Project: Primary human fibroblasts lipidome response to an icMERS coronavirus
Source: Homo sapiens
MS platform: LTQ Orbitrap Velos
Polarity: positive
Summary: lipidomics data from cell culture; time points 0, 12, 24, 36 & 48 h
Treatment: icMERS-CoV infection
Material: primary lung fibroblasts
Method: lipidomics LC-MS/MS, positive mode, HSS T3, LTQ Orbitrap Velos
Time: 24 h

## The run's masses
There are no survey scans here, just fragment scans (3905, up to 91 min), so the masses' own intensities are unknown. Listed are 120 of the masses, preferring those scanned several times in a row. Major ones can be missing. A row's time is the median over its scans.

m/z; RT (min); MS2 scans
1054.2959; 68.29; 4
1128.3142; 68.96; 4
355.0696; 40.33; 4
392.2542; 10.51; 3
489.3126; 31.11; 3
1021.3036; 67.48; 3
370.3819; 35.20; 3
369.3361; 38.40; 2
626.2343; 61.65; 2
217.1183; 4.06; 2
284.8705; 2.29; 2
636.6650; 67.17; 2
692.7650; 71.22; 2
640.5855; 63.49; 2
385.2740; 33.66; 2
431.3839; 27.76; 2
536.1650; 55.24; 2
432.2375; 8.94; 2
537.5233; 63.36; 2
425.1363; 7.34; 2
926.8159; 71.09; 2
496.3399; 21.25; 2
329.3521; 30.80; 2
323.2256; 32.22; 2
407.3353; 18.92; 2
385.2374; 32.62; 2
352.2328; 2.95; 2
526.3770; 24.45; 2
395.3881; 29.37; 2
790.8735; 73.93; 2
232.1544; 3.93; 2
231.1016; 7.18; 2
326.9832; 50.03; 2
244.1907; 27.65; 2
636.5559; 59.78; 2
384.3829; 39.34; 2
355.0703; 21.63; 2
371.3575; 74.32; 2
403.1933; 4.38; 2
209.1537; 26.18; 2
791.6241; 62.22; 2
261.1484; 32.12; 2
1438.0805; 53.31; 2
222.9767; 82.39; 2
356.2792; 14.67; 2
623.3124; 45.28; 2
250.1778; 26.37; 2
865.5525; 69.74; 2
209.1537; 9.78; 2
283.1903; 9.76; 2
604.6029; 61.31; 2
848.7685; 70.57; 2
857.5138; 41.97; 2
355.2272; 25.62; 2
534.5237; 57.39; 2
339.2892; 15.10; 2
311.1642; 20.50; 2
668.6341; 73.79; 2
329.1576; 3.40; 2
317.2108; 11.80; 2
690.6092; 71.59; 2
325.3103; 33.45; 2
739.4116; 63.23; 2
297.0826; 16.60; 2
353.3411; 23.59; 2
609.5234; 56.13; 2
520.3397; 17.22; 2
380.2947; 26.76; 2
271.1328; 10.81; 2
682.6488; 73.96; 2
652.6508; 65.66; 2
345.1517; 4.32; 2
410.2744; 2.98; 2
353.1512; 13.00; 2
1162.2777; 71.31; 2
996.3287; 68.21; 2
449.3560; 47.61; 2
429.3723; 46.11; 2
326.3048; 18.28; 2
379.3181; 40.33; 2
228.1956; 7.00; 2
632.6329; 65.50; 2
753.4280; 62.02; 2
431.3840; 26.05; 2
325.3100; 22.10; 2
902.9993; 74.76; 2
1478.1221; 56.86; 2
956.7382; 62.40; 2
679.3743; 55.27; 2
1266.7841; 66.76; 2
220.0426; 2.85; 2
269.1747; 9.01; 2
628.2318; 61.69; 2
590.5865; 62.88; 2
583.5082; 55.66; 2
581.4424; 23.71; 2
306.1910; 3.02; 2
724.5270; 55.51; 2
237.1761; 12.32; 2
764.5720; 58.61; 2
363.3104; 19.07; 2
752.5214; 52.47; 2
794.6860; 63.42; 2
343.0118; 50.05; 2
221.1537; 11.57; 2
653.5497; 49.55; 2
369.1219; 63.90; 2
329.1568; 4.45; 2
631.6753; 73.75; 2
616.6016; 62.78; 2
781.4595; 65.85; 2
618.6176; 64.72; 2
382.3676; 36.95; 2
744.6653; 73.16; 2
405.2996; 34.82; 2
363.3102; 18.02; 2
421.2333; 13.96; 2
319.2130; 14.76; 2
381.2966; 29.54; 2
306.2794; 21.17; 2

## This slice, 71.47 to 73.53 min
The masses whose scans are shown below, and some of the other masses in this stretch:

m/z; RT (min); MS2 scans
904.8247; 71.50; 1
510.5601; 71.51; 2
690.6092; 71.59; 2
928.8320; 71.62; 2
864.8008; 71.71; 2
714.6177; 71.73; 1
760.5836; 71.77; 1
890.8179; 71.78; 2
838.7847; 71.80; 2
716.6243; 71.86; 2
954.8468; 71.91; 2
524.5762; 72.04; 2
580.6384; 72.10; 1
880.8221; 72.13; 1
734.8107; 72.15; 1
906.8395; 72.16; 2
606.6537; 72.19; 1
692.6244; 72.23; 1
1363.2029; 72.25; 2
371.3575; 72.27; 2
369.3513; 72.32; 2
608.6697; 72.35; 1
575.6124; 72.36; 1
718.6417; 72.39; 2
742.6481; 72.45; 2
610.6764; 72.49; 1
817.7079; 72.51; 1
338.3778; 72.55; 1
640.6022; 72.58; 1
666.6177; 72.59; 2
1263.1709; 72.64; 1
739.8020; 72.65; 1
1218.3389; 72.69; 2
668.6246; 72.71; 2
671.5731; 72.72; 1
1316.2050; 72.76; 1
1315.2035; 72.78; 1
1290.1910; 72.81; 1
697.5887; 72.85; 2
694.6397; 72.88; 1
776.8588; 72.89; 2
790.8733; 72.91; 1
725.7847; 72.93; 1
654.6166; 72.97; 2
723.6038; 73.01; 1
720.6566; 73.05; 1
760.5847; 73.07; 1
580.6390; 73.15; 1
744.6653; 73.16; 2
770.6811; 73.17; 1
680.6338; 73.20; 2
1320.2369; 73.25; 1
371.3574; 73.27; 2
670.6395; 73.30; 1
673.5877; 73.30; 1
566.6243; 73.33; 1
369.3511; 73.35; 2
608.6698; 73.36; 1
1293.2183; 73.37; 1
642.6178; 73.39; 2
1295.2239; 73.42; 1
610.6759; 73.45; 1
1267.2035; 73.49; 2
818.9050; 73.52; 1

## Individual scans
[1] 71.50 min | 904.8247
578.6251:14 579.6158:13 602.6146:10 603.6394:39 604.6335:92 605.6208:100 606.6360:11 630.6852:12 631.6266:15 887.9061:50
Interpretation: Ion formula C57H108NO6+; adduct and structure open. The selected precursor is its M+2 isotope peak.

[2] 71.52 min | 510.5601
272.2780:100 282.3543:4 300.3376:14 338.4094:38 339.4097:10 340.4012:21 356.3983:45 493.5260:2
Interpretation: Ion formula C34H72NO+; adduct and structure open. A better scan would help confirm this. Some main peaks are unassigned, so the spectrum may be mixed.

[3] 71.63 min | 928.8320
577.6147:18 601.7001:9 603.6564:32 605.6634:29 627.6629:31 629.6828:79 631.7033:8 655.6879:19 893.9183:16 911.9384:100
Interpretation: Best ion formula, uncertain: C59H110NO6+. A better scan would help confirm this.

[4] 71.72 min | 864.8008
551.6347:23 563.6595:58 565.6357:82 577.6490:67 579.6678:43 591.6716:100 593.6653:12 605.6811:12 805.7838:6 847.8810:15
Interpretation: Best ion formula, uncertain: C54H106NO6+.

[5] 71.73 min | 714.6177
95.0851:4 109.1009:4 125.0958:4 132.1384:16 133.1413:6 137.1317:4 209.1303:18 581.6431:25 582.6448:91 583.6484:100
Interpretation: Best ion formula, uncertain: C49H80NO2+. Some main peaks are unassigned, so the spectrum may be mixed.

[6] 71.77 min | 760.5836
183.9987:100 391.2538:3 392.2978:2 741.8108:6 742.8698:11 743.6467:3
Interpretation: Ion formula C42H83NO8P+; adduct and structure open. A better scan would help confirm this.

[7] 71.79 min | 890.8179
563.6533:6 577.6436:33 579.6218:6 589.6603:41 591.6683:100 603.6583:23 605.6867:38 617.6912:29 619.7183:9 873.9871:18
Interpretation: Best ion formula, uncertain: C56H108NO6+.

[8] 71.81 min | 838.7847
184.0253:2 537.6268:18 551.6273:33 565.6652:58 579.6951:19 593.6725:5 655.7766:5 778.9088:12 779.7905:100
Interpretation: Best ion formula, uncertain: C52H104NO6+.

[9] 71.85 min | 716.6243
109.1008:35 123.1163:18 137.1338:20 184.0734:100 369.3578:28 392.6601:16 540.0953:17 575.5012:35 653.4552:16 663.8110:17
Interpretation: By mass alone: 123.1163 C9H15+, 109.1008 C8H13+.

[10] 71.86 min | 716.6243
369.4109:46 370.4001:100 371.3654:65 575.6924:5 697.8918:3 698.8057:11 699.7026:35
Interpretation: Best ion formula, uncertain: C49H80NO2+. The selected precursor is its M+2 isotope peak.

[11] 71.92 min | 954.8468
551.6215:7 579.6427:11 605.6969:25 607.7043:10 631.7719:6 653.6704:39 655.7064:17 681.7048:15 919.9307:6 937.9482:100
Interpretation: Best ion formula, uncertain: C61H112NO6+.

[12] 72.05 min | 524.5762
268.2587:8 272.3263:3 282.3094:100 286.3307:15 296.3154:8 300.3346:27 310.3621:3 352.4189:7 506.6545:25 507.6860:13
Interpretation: Best ion formula, uncertain: C35H74NO+.

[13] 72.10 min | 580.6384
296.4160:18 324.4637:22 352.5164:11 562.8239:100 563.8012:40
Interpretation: Reads as inorganic or metal-containing ion. A better scan would help confirm this. Estimated probability 0.78.

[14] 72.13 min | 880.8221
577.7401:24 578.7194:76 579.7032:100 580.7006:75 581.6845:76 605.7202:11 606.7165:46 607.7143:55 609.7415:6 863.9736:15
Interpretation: Best ion formula, uncertain: C55H108NO6+. The selected precursor is its M+2 isotope peak.

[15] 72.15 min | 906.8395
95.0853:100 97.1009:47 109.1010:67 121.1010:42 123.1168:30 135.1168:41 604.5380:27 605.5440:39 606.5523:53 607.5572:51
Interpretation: Best ion formula, uncertain: C57H110NO6+.

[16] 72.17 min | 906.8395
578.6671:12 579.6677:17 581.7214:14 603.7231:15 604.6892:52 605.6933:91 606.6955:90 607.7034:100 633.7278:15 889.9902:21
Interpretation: Ion formula C57H110NO6+; adduct and structure open. The selected precursor is its M+2 isotope peak.

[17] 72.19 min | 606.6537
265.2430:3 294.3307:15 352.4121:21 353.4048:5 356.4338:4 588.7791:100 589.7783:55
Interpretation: Reads as inorganic or metal-containing ion. Estimated probability 0.80.

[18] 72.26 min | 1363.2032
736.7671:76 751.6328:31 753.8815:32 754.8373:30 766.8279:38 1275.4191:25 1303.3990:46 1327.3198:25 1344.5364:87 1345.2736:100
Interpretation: Best ion formula, uncertain: C94H156NO4+. Another ion of the same compound would help confirm this. Some main peaks are unassigned, so the spectrum may be mixed.

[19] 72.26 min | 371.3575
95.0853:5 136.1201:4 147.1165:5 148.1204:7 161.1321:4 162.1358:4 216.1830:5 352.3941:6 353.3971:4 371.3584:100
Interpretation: By mass alone: 161.1321 C12H17+, 147.1165 C11H15+, 95.0853 C7H11+.

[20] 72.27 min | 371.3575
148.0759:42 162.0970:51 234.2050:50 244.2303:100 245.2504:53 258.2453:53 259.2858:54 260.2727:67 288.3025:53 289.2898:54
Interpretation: Best ion formula, uncertain: C27H45+. The selected precursor is its M+2 isotope peak.

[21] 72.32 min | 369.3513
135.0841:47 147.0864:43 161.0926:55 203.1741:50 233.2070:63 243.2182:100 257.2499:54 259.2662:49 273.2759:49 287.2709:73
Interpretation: Ion formula C27H45+; adduct and structure open. A better scan would help confirm this. Some main peaks are unassigned, so the spectrum may be mixed.

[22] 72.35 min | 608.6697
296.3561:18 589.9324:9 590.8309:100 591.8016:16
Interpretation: Best ion formula, uncertain: C41H86NO+. A better scan would help confirm this.

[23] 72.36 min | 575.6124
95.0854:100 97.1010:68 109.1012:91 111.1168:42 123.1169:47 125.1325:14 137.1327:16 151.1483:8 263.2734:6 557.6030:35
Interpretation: C40H79O+; most likely C40H78O as [M+H]+. No structure assigned. Estimated probability 0.86.
Candidates for C40H78O [M+H]+, with the chance of each:
4% C=C(CCCC(C)CCCC(C)CCCC(C)C)C(CO)CC=C(C)CCCC(C)CCCC(C)CCCC(C)C
4% CC(=CCC(O)C=C(C)CCCC(C)CCCC(C)CCCC(C)C)CCCC(C)CCCC(C)CCCC(C)C
3% CCCCCCCCC=CCCCCCCCCCCCCCCCCCCCCCCCCCCCCC(C)=O (in silico)
89% other
Fragment ions:
m/z 557.6030 C40H77+
m/z 263.2734 C19H35+
m/z 151.1483 C11H19+
m/z 137.1327 C10H17+
m/z 125.1325 C9H17+
m/z 123.1169 C9H15+
m/z 111.1168 C8H15+
m/z 109.1012 C8H13+
m/z 97.1010 C7H13+
m/z 95.0854 C7H11+

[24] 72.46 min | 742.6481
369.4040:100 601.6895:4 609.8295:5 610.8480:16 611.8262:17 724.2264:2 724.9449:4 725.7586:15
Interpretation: Best ion formula, uncertain: C51H84NO2+. A better scan would help confirm this. Some main peaks are unassigned, so the spectrum may be mixed.

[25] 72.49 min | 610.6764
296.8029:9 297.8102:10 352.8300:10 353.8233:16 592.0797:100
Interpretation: Best ion formula, uncertain: C41H86NO+. The selected precursor is its M+2 isotope peak.

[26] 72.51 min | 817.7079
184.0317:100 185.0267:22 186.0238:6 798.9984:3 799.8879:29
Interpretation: Best ion formula, uncertain: C47H96N2O6P+. The selected precursor is its M+2 isotope peak. Estimated probability 0.57.

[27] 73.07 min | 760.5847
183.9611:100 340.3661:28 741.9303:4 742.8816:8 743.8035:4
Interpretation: Ion formula C42H83NO8P+; adduct and structure open. A better scan would help confirm this. Some main peaks are unassigned, so the spectrum may be mixed.

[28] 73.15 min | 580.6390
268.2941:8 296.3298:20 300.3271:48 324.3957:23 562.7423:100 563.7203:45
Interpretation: Ion formula C39H82NO+; adduct and structure open. A better scan would help confirm this.

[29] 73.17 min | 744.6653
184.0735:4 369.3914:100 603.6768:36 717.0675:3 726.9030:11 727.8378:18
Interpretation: Ion formula C51H86NO2+; adduct and structure open. A better scan would help confirm this. Some main peaks are unassigned, so the spectrum may be mixed.

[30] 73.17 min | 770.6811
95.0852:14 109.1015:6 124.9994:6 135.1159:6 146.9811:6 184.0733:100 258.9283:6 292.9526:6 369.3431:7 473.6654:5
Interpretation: By mass alone: 109.1015 C8H13+, 95.0852 C7H11+.

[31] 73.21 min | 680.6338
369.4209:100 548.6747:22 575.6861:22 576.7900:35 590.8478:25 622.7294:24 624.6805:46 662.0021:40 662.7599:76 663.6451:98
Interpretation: Reads as inorganic or metal-containing ion. Estimated probability 0.65.

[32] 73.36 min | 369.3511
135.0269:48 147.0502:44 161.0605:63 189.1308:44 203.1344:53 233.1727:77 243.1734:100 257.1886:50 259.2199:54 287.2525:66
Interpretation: Ion formula C27H45+; adduct and structure open. A better scan would help confirm this. Some main peaks are unassigned, so the spectrum may be mixed.

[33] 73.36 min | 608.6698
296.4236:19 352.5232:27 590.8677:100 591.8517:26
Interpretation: Best ion formula, uncertain: C41H86NO+. A better scan would help confirm this.

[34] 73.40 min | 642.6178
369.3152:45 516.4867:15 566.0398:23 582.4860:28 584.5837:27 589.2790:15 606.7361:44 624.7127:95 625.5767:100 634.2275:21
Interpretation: Best ion formula, uncertain: C43H80NO2+.

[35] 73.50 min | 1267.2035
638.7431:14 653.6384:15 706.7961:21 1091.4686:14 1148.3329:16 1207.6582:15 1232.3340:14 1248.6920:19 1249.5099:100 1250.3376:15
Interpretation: Best ion formula, uncertain: C86H156NO4+. Another ion of the same compound would help confirm this. Some main peaks are unassigned, so the spectrum may be mixed.

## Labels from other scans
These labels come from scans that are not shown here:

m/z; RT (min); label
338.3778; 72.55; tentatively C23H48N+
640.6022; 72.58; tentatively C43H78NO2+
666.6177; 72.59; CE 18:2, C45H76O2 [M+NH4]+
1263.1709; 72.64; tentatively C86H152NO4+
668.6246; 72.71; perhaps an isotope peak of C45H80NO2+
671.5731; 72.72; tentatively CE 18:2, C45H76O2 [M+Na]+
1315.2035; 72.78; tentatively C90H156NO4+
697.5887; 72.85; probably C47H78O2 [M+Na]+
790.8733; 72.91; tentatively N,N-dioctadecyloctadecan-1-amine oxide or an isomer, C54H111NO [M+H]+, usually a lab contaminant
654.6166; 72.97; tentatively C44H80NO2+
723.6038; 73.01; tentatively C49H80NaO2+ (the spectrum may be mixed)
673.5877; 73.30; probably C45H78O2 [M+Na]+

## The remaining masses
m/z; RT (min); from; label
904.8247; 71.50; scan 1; perhaps an isotope peak of C57H108NO6+
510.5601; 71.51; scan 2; probably C34H72NO+ (the spectrum may be mixed)
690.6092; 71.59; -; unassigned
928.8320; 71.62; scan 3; tentatively C59H110NO6+
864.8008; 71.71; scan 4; tentatively C54H106NO6+
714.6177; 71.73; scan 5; tentatively C49H80NO2+ (the spectrum may be mixed)
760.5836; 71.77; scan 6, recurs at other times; probably C42H83NO8P+ (perhaps background, or a peak's tail)
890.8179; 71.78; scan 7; tentatively C56H108NO6+
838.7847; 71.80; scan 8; tentatively C52H104NO6+
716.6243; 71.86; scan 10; perhaps an isotope peak of C49H80NO2+
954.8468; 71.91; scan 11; tentatively C61H112NO6+
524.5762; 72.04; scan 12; tentatively C35H74NO+
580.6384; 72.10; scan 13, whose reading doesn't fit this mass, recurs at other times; unassigned (perhaps background, or a peak's tail)
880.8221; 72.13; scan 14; perhaps an isotope peak of C55H108NO6+
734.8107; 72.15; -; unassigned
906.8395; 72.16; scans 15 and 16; perhaps an isotope peak of C57H110NO6+
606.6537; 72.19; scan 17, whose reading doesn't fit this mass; unassigned
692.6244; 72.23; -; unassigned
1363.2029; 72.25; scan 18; tentatively C94H156NO4+ (the spectrum may be mixed)
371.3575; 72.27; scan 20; perhaps an isotope peak of C27H45+
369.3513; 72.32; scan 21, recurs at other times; probably C27H45+ (the spectrum may be mixed) (perhaps background, or a peak's tail)
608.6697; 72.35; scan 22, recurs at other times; tentatively C41H86NO+ (perhaps background, or a peak's tail)
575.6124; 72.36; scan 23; probably C40H78O [M+H]+
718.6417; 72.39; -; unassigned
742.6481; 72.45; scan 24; tentatively C51H84NO2+ (the spectrum may be mixed)
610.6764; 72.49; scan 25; perhaps an isotope peak of C41H86NO+
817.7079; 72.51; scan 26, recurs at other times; perhaps an isotope peak of C47H96N2O6P+ (perhaps background, or a peak's tail)
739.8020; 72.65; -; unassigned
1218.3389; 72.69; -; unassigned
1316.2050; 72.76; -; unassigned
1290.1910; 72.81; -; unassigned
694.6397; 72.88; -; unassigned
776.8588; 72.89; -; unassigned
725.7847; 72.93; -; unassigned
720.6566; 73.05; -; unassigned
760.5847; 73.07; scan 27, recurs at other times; probably C42H83NO8P+ (the spectrum may be mixed) (perhaps background, or a peak's tail)
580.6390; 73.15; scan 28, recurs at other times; probably C39H82NO+ (perhaps background, or a peak's tail)
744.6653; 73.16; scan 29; probably C51H86NO2+ (the spectrum may be mixed)
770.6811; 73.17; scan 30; unassigned
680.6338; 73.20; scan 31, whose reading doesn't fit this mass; unassigned
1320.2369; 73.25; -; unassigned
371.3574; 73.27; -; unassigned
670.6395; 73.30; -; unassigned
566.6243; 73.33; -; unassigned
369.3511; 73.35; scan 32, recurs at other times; probably C27H45+ (the spectrum may be mixed) (perhaps background, or a peak's tail)
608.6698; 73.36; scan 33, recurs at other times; tentatively C41H86NO+ (perhaps background, or a peak's tail)
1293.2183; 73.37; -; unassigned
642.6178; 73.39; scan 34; tentatively C43H80NO2+
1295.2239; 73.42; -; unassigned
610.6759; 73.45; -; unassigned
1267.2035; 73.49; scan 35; tentatively C86H156NO4+ (the spectrum may be mixed)
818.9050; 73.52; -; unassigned